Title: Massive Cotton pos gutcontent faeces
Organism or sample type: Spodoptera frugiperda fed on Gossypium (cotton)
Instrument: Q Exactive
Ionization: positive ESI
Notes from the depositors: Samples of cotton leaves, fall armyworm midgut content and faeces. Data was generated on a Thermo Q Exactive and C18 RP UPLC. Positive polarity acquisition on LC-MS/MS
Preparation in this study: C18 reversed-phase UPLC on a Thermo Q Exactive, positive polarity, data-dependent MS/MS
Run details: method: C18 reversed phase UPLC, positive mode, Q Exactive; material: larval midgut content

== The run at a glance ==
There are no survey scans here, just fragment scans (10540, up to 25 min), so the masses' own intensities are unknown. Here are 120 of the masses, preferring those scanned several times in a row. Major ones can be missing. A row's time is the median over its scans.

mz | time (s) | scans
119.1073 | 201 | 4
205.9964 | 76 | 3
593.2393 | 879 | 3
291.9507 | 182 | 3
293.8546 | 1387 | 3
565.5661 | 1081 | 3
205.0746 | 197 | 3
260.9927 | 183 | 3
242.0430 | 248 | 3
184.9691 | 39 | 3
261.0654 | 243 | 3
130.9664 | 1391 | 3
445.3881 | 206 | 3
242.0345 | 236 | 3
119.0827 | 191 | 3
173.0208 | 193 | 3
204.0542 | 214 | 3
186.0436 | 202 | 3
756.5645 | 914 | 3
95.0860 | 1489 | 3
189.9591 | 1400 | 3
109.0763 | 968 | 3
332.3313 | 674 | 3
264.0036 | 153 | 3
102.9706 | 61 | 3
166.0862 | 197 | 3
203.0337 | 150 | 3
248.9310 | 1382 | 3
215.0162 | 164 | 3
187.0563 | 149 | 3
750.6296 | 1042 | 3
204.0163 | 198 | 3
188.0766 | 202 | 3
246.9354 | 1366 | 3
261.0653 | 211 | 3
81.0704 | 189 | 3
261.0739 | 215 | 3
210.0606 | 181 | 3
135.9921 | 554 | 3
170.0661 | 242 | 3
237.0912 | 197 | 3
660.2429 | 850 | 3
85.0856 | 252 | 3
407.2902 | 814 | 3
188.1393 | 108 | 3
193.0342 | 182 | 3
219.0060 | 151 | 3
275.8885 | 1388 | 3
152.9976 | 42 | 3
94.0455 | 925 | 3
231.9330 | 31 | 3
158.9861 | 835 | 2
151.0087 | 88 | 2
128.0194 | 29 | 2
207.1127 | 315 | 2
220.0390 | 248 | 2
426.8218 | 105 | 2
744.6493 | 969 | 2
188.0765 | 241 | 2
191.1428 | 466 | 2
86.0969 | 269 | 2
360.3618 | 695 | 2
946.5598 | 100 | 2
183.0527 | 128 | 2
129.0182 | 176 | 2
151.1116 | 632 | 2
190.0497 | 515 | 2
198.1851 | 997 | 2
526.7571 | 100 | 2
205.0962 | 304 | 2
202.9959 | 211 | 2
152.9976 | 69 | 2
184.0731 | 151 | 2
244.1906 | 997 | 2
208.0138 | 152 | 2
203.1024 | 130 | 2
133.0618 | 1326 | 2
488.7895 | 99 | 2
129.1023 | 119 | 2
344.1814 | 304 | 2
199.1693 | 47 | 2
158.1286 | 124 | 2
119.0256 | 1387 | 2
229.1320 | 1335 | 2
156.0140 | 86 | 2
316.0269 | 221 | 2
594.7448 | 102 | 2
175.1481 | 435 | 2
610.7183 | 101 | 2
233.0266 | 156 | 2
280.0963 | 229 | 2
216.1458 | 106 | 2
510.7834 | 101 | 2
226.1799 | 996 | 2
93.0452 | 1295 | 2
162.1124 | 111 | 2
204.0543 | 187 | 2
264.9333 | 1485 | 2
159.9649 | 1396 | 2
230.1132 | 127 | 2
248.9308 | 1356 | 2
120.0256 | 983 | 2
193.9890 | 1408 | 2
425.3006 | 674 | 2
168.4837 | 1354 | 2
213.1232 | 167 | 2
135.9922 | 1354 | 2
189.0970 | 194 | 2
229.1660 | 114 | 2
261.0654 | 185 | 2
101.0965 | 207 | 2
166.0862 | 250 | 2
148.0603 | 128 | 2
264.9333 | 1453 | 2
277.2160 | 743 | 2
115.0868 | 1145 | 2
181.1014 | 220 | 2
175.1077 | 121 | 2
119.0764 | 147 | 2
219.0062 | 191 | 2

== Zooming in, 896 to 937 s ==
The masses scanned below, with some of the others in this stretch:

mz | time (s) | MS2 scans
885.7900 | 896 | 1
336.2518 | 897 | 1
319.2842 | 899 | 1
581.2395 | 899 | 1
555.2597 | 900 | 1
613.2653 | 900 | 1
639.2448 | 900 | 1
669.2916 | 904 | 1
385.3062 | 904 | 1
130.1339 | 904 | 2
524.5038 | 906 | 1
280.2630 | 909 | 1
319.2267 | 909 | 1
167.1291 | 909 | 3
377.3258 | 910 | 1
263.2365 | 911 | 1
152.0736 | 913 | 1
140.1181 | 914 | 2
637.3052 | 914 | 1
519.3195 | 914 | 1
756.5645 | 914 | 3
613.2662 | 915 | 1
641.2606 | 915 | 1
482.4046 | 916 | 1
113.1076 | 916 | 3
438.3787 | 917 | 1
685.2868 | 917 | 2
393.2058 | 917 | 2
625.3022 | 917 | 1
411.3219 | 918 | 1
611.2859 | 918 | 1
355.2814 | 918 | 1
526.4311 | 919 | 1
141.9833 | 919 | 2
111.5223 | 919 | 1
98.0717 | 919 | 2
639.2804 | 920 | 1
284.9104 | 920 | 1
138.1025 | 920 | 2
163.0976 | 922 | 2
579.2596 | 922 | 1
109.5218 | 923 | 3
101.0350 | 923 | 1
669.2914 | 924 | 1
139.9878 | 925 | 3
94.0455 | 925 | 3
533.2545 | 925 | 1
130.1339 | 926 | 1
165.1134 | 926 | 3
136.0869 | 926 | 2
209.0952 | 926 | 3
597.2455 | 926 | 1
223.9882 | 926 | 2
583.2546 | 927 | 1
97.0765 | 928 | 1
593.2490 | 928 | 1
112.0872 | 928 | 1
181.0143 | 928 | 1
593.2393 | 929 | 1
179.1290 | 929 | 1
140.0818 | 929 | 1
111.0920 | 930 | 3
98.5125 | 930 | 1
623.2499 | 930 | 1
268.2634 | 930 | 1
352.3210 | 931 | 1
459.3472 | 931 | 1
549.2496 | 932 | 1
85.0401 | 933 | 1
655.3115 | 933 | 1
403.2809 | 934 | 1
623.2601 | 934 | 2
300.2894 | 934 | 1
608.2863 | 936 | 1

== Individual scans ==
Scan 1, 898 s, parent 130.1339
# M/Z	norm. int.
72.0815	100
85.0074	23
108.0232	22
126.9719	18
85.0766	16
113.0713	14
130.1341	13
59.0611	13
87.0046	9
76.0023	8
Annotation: Ion C6H16N3+, likely [M+H]+ of C6H15N3; structure open. Estimated probability 0.96. Likely class: Organonitrogen compounds.
Peak formulas, by exact mass: 59.0611 = C2H7N2+ | 72.0815 = C4H10N+ | 85.0766 = C4H9N2+ | 130.1341 = precursor
Possible structures for C6H15N3 [M+H]+ (probability): N'-(4-aminobutyl)ethanimidamide, CC(N)=NCCCCN (in silico) 8% | N=CCNCCCCN (in silico) 4% | not listed 88%

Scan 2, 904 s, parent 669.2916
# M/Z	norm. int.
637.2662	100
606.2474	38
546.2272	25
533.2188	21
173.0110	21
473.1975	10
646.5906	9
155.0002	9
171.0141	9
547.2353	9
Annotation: Ion C37H41N4O8+, likely [M+H]+ of C37H40N4O8; structure open. Estimated probability 0.81. Likely class: Tetrapyrroles and derivatives.
Peak formulas, by exact mass: 606.2474 = C35H34N4O6+• | 637.2662 = C36H37N4O7+

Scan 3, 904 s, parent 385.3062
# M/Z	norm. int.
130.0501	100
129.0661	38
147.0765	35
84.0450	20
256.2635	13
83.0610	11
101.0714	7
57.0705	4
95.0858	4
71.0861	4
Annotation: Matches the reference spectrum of Gln-C16:0. Formula C21H40N2O4, ion [M+H]+, structure CCCCCCCCCCCCCCCC(=O)NC(CCC(N)=O)C(=O)O. Branching and double-bond position are not determined by this spectrum.
Peak formulas, by exact mass: 83.0610 = C4H7N2+ | 84.0450 = C4H6NO+ | 95.0858 = C7H11+ | 101.0714 = C4H9N2O+ | 129.0661 = C5H9N2O2+ | 130.0501 = C5H8NO3+ | 147.0765 = C5H11N2O3+ | 256.2635 = C16H34NO+

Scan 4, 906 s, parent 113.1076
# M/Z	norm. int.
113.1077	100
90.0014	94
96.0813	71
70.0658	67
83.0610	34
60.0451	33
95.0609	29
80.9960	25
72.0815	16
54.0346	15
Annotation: Ion C6H13N2+, likely [M+H]+ of C6H12N2; structure open.

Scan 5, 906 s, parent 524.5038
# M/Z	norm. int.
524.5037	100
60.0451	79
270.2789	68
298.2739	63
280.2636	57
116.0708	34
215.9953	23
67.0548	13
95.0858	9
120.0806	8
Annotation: Composition C33H66NO3+; not identified further. Estimated probability 0.99. Likely class: Sphingolipids.
Peak formulas, by exact mass: 60.0451 = C2H6NO+ | 67.0548 = C5H7+ | 95.0858 = C7H11+ | 116.0708 = C5H10NO2+ | 120.0806 = C8H10N+ | 280.2636 = C18H34NO+ | 298.2739 = C18H36NO2+ | 524.5037 = precursor

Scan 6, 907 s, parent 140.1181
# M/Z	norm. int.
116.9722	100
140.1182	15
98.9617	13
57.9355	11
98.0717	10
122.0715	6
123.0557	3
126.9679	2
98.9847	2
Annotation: Ion formula probably C7H14N3+. Some main peaks are unassigned, so the spectrum may be mixed.

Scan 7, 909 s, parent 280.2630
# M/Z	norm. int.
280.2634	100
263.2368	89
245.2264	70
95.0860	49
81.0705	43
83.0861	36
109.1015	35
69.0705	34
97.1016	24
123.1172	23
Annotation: Composition C18H34NO+; not identified further. Estimated probability 1.00.
Peak formulas, by exact mass: 69.0705 = C5H9+ | 81.0705 = C6H9+ | 83.0861 = C6H11+ | 95.0860 = C7H11+ | 97.1016 = C7H13+ | 109.1015 = C8H13+ | 123.1172 = C9H15+ | 245.2264 = C18H29+ | 280.2634 = precursor

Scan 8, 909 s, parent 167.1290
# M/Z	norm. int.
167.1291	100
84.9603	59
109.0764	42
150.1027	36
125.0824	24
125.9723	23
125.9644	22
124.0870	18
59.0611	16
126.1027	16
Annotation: Ion C8H15N4+, likely [M+H]+ of C8H14N4; structure open. Estimated probability 0.75.
Peak formulas, by exact mass: 59.0611 = C2H7N2+ | 109.0764 = C6H9N2+ | 124.0870 = C6H10N3+ | 125.0824 = C5H9N4+ | 126.1027 = C6H12N3+ | 150.1027 = C8H12N3+ | 167.1291 = precursor

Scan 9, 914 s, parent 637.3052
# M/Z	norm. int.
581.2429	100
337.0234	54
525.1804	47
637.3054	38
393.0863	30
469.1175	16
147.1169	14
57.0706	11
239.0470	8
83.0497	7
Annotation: Tentatively CC(C)(C)c1ccc(OP2(=O)OCC3(CO2)COP(=O)(Oc2ccc(C(C)(C)C)cc2C(C)(C)C)OC3)c(C(C)(C)C)c1 (C33H50O8P2, [M+H]+). Estimated probability 0.65. Likely class: Organic phosphoric acids and derivatives.
Peak formulas, by exact mass: 57.0706 = C4H9+ | 83.0497 = C5H7O+ | 147.1169 = C11H15+ | 239.0470 = C11H12O4P+ | 393.0863 = C15H23O8P2+ | 469.1175 = C21H27O8P2+ | 525.1804 = C25H35O8P2+ | 581.2429 = C29H43O8P2+ | 637.3054 = precursor
Possible structures for C33H50O8P2 [M+H]+ (probability): CC(C)(C)c1ccc(OP2(=O)OCC3(CO2)COP(=O)(Oc2ccc(C(C)(C)C)cc2C(C)(C)C)OC3)c(C(C)(C)C)c1 65% | not listed 35%

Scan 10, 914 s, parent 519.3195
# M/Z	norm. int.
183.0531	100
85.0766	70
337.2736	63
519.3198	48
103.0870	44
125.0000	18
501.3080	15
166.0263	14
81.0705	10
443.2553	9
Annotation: Ion formula probably C25H48N2O7P+. Another ion of the same compound would help confirm this. Estimated probability 0.82.
Peak formulas, by exact mass: 81.0705 = C6H9+ | 85.0766 = C4H9N2+ | 103.0870 = C4H11N2O+ | 125.0000 = C2H6O4P+ | 166.0263 = C4H9NO4P+ | 183.0531 = C4H12N2O4P+ | 337.2736 = C21H37O3+ | 519.3198 = precursor

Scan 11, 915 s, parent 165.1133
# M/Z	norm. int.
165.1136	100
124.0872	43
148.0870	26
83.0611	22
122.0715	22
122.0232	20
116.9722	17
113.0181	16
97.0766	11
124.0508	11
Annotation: Composition C8H13N4+; not identified further. Estimated probability 1.00.
Peak formulas, by exact mass: 83.0611 = C4H7N2+ | 97.0766 = C5H9N2+ | 122.0715 = C6H8N3+ | 124.0872 = C6H10N3+ | 148.0870 = C8H10N3+ | 165.1136 = precursor

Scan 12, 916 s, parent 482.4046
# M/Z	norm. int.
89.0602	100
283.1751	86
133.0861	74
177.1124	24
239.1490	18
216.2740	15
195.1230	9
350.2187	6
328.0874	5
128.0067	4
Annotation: Ion C25H56NO7+, likely [M+NH4]+ of C25H52O7; structure open. Estimated probability 0.87. Likely class: Organooxygen compounds.
Peak formulas, by exact mass: 195.1230 = C8H19O5+ | 239.1490 = C10H23O6+ | 283.1751 = C12H27O7+
Possible structures for C25H52O7 [M+NH4]+ (probability): CCCCCCCCCCCCCOCCOCCOCCOCCOCCOCCO 27% | CCCCCCCCCCCC(C)OCCOCCOCCOCCOCCOCCO (in silico) 8% | not listed 65%

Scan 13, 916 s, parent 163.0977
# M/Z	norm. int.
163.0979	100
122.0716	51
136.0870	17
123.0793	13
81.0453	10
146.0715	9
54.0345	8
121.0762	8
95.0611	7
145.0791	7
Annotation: Composition C8H11N4+; not identified further. Estimated probability 1.00.
Peak formulas, by exact mass: 54.0345 = C3H4N+ | 81.0453 = C4H5N2+ | 95.0611 = C5H7N2+ | 121.0762 = C7H9N2+ | 122.0716 = C6H8N3+ | 123.0793 = C6H9N3+• | 136.0870 = C7H10N3+ | 146.0715 = C8H8N3+ | 163.0979 = precursor

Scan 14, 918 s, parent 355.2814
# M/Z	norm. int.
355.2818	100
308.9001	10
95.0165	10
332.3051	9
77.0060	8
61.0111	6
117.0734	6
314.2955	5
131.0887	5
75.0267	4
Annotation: Formula: undetermined. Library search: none.

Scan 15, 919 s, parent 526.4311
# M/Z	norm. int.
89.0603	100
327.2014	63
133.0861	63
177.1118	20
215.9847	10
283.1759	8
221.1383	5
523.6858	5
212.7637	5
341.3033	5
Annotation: Ion C27H60NO8+, likely [M+NH4]+ of C27H56O8; structure open. Estimated probability 0.97. Likely class: Organooxygen compounds.
Peak formulas, by exact mass: 283.1759 = C12H27O7+ | 327.2014 = C14H31O8+
Possible structures for C27H56O8 [M+NH4]+ (probability): CCCCCCCCCCCCCOCCOCCOCCOCCOCCOCCOCCO 19% | CCCCCCCCCCCC(C)OCCOCCOCCOCCOCCOCCOCCO (in silico) 10% | not listed 71%

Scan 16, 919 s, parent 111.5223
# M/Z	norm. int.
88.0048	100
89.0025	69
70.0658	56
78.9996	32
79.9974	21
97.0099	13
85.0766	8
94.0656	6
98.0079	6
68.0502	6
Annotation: Formula: undetermined. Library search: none.

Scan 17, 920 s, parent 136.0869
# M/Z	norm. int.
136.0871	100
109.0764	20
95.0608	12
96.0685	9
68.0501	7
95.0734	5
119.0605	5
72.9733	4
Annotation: Composition C7H10N3+; not identified further. Estimated probability 1.00.
Peak formulas, by exact mass: 68.0501 = C4H6N+ | 95.0608 = C5H7N2+ | 109.0764 = C6H9N2+ | 119.0605 = C7H7N2+ | 136.0871 = precursor

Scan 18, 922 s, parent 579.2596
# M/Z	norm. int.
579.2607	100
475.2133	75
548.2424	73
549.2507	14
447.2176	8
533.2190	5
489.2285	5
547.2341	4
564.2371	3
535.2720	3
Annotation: Ion formula probably C34H35N4O5+. Estimated probability 0.61. Likely class: Tetrapyrroles and derivatives.
Peak formulas, by exact mass: 447.2176 = C28H31O5+ | 475.2133 = C30H27N4O2+ | 489.2285 = C31H29N4O2+ | 533.2190 = C32H29N4O4+ | 535.2720 = C33H35N4O3+ | 547.2341 = C33H31N4O4+ | 548.2424 = C33H32N4O4+• | 549.2507 = C33H33N4O4+ | 579.2607 = precursor
Possible structures for C34H34N4O5 [M+H]+ (probability): C=Cc1c(C)c2cc3nc(cc4nc(cc5[nH]c(cc1[nH]2)c(C)c5C1CO1)C(C)=C4CCC(=O)O)C(CCC(=O)O)=C3C 31% | C=CC1=C(C)c2cc3[nH]c(cc4nc(cc5[nH]c(cc1n2)c(C)c5C1CO1)C(C)=C4CCC(=O)O)c(CCC(=O)O)c3C 10% | not listed 59%

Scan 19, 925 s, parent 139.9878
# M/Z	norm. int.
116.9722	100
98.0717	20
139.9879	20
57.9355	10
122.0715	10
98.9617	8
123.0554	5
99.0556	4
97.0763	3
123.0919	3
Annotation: Reads as nickel adduct ion (NiC4H6N2+). Estimated probability 0.60.

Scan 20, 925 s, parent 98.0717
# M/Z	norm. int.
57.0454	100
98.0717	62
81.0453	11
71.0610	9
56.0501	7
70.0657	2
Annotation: Losses from the precursor: NH3 to 81.0453. By mass alone: 81.0453 C4H5N2+, 71.0610 C3H7N2+, 57.0454 C2H5N2+, 56.0501 C3H6N+. Formula: undetermined. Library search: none.

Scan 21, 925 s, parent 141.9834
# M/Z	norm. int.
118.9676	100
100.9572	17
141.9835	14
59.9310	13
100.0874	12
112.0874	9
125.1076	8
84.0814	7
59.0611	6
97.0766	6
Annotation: Formula: undetermined. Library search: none.

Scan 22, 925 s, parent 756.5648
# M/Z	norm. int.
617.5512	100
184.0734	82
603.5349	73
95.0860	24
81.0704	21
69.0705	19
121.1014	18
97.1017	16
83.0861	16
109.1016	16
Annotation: By mass alone: 121.1014 C9H13+, 109.1016 C8H13+, 97.1017 C7H13+, 95.0860 C7H11+, 83.0861 C6H11+, 81.0704 C6H9+, 69.0705 C5H9+. Formula: undetermined. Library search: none.

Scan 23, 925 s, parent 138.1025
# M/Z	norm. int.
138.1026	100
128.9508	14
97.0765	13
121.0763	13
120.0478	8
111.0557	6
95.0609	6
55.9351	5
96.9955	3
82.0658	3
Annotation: Composition C7H12N3+; not identified further. Estimated probability 1.00.
Peak formulas, by exact mass: 82.0658 = C5H8N+ | 95.0609 = C5H7N2+ | 97.0765 = C5H9N2+ | 121.0763 = C7H9N2+ | 138.1026 = precursor

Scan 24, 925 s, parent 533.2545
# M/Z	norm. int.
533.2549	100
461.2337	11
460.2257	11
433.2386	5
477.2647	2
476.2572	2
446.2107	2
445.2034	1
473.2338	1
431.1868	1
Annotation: Losses from the precursor: C2H4O2 to 473.2338. Tentative formulas, best first: C32H37O7+ 0.29; C27H42NaO7S+ 0.15; C33H33N4O3+ 0.08. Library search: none.

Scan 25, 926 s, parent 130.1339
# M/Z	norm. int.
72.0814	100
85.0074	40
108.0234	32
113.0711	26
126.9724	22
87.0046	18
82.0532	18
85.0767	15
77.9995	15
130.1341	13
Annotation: Ion C6H16N3+, likely [M+H]+ of C6H15N3; structure open.

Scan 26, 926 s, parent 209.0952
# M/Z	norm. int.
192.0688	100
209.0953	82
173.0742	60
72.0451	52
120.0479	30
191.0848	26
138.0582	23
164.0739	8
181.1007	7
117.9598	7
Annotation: Ion formula probably C7H17N2O3S+. The call may need more than this one scan. Estimated probability 0.84.
Peak formulas, by exact mass: 72.0451 = C3H6NO+ | 120.0479 = C4H10NOS+ | 138.0582 = C4H12NO2S+ | 164.0739 = C6H14NO2S+ | 173.0742 = C7H13N2OS+ | 181.1007 = C6H17N2O2S+ | 191.0848 = C7H15N2O2S+ | 192.0688 = C7H14NO3S+ | 209.0953 = precursor

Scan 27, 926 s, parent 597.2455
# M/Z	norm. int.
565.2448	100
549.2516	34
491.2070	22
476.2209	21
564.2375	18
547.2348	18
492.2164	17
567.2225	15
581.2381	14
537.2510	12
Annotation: Ion formula probably C34H38NaO8+. Some main peaks are unassigned, so the spectrum may be mixed.

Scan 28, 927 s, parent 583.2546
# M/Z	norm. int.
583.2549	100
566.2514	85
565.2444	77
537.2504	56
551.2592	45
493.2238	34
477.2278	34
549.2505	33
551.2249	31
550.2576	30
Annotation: Ion formula probably C33H35N4O6+. Estimated probability 0.51.
Peak formulas, by exact mass: 477.2278 = C29H33O6+ | 493.2238 = C30H29N4O3+ | 537.2504 = C32H33N4O4+ | 565.2444 = C33H33N4O5+ | 583.2549 = precursor

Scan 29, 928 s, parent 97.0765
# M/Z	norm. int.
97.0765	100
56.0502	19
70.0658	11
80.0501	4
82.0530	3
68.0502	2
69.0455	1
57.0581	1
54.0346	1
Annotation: Composition C5H9N2+; not identified further. Estimated probability 1.00.
Peak formulas, by exact mass: 54.0346 = C3H4N+ | 56.0502 = C3H6N+ | 68.0502 = C4H6N+ | 69.0455 = C3H5N2+ | 70.0658 = C4H8N+ | 80.0501 = C5H6N+ | 97.0765 = precursor

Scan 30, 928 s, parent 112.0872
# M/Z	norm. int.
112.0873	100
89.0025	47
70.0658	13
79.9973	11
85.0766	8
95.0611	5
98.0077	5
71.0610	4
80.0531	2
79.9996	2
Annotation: Ion C5H10N3+, likely [M+H]+ of C5H9N3; structure open.

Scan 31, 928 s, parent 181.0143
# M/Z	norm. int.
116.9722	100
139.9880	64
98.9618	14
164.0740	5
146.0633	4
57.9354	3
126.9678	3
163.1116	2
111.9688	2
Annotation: Reads as inorganic or metal-containing ion. Estimated probability 0.80.

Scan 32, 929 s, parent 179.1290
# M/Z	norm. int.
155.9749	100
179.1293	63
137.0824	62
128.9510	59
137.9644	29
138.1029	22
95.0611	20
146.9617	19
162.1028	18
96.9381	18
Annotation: Composition C9H15N4+; not identified further.

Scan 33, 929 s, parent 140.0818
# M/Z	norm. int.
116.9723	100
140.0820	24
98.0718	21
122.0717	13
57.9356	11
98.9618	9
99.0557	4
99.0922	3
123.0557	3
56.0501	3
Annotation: Ion C6H10N3O+, likely [M+H]+ of C6H9N3O; structure open. Some main peaks are unassigned, so the spectrum may be mixed.

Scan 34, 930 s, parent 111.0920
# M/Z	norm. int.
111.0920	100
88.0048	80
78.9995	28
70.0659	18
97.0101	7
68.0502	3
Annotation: Ion formula probably C6H11N2+. The call may need more than this one scan.

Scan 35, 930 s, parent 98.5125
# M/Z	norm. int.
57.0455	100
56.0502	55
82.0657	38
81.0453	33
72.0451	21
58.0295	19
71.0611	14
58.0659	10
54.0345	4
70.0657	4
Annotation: Formula: undetermined. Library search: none.

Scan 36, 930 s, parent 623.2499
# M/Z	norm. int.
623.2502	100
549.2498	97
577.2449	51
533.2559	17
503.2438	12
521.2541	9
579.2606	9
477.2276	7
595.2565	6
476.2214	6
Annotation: Ion formula probably C35H35N4O7+. Estimated probability 0.70.
Peak formulas, by exact mass: 533.2559 = C33H33N4O3+ | 549.2498 = C33H33N4O4+ | 577.2449 = C34H33N4O5+ | 579.2606 = C34H35N4O5+ | 595.2565 = C34H35N4O6+ | 623.2502 = precursor

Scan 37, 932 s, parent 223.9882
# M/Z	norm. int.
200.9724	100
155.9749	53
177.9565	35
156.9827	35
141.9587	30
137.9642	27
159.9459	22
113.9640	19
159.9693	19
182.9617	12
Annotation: Reads as inorganic or metal-containing ion. Estimated probability 0.80.

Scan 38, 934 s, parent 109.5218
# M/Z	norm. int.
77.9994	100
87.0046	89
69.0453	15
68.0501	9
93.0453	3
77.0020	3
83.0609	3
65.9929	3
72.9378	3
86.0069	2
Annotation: Formula: undetermined. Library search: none.

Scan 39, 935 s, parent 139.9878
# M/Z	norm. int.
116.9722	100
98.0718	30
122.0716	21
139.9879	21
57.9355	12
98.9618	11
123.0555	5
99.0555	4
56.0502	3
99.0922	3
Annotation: Reads as nickel adduct ion (NiC4H6N2+). Estimated probability 0.60.

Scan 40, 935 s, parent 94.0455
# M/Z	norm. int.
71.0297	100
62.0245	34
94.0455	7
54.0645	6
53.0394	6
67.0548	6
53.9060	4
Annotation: Formula: undetermined. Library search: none.

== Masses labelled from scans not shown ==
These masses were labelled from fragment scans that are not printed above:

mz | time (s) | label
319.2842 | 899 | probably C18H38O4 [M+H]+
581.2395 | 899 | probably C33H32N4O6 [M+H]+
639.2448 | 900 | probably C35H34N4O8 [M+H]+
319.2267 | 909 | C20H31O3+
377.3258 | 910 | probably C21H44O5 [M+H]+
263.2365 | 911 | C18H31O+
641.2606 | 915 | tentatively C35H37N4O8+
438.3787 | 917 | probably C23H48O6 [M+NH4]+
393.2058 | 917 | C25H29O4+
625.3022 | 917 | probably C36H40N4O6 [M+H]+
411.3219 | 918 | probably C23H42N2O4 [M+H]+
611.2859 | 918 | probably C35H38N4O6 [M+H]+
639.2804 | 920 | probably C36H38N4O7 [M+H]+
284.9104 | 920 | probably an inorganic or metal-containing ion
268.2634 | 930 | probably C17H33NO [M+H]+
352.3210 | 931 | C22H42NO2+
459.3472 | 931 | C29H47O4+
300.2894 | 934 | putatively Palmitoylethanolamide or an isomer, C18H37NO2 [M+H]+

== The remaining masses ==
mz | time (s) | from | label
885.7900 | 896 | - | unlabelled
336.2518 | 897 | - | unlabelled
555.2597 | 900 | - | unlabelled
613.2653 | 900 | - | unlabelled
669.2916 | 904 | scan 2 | probably C37H40N4O8 [M+H]+
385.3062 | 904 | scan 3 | putatively Gln-C16:0 or an isomer, C21H40N2O4 [M+H]+
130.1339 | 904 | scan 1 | probably C6H15N3 [M+H]+
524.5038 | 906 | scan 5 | C33H66NO3+
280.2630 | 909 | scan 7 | C18H34NO+
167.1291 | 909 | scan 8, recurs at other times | probably C8H14N4 [M+H]+ (perhaps background, or a peak's tail)
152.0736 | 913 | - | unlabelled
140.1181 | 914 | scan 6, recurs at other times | tentatively C7H14N3+ (the spectrum may be mixed) (perhaps background, or a peak's tail)
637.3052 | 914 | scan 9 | tentatively CC(C)(C)c1ccc(OP2(=O)OCC3(CO2)COP(=O)(Oc2ccc(C(C)(C)C)cc2C(C)(C)C)OC3)c(C(C)(C)C)c1, C33H50O8P2 [M+H]+, usually a lab contaminant
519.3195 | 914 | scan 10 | tentatively C25H48N2O7P+
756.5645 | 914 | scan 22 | unlabelled
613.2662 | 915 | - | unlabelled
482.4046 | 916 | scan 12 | probably C25H52O7 [M+NH4]+
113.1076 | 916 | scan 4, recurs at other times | probably C6H12N2 [M+H]+ (perhaps background, or a peak's tail)
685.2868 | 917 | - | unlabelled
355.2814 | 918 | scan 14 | unlabelled
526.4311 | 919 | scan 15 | probably C27H56O8 [M+NH4]+
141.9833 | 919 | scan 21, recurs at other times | unlabelled (perhaps background, or a peak's tail)
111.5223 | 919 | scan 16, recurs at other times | unlabelled (perhaps background, or a peak's tail)
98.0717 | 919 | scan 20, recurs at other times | unlabelled (perhaps background, or a peak's tail)
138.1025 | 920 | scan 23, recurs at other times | C7H12N3+ (perhaps background, or a peak's tail)
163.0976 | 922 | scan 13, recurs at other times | C8H11N4+ (perhaps background, or a peak's tail)
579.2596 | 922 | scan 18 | tentatively C34H35N4O5+
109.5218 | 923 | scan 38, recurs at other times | unlabelled (perhaps background, or a peak's tail)
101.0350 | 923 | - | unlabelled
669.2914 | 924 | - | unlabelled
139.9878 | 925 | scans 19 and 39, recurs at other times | probably a nickel adduct ion (perhaps background, or a peak's tail)
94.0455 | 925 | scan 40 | unlabelled
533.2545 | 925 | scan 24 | unlabelled
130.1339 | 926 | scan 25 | probably C6H15N3 [M+H]+
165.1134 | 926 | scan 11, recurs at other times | C8H13N4+ (perhaps background, or a peak's tail)
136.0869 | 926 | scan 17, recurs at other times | C7H10N3+ (perhaps background, or a peak's tail)
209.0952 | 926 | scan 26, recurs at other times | tentatively C7H17N2O3S+ (perhaps background, or a peak's tail)
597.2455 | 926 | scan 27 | tentatively C34H38NaO8+ (the spectrum may be mixed)
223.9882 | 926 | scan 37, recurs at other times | probably an inorganic or metal-containing ion (perhaps background, or a peak's tail)
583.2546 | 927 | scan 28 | tentatively C33H35N4O6+
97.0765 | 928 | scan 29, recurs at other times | C5H9N2+ (perhaps background, or a peak's tail)
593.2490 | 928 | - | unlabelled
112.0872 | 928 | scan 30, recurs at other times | probably C5H9N3 [M+H]+ (perhaps background, or a peak's tail)
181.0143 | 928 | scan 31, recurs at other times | probably an inorganic or metal-containing ion (perhaps background, or a peak's tail)
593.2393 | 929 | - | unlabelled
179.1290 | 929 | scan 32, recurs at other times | probably C9H15N4+ (perhaps background, or a peak's tail)
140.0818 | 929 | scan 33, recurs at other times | probably C6H9N3O [M+H]+ (the spectrum may be mixed) (perhaps background, or a peak's tail)
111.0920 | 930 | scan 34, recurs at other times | tentatively C6H11N2+ (perhaps background, or a peak's tail)
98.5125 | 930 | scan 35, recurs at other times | unlabelled (perhaps background, or a peak's tail)
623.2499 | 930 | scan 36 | tentatively C35H35N4O7+
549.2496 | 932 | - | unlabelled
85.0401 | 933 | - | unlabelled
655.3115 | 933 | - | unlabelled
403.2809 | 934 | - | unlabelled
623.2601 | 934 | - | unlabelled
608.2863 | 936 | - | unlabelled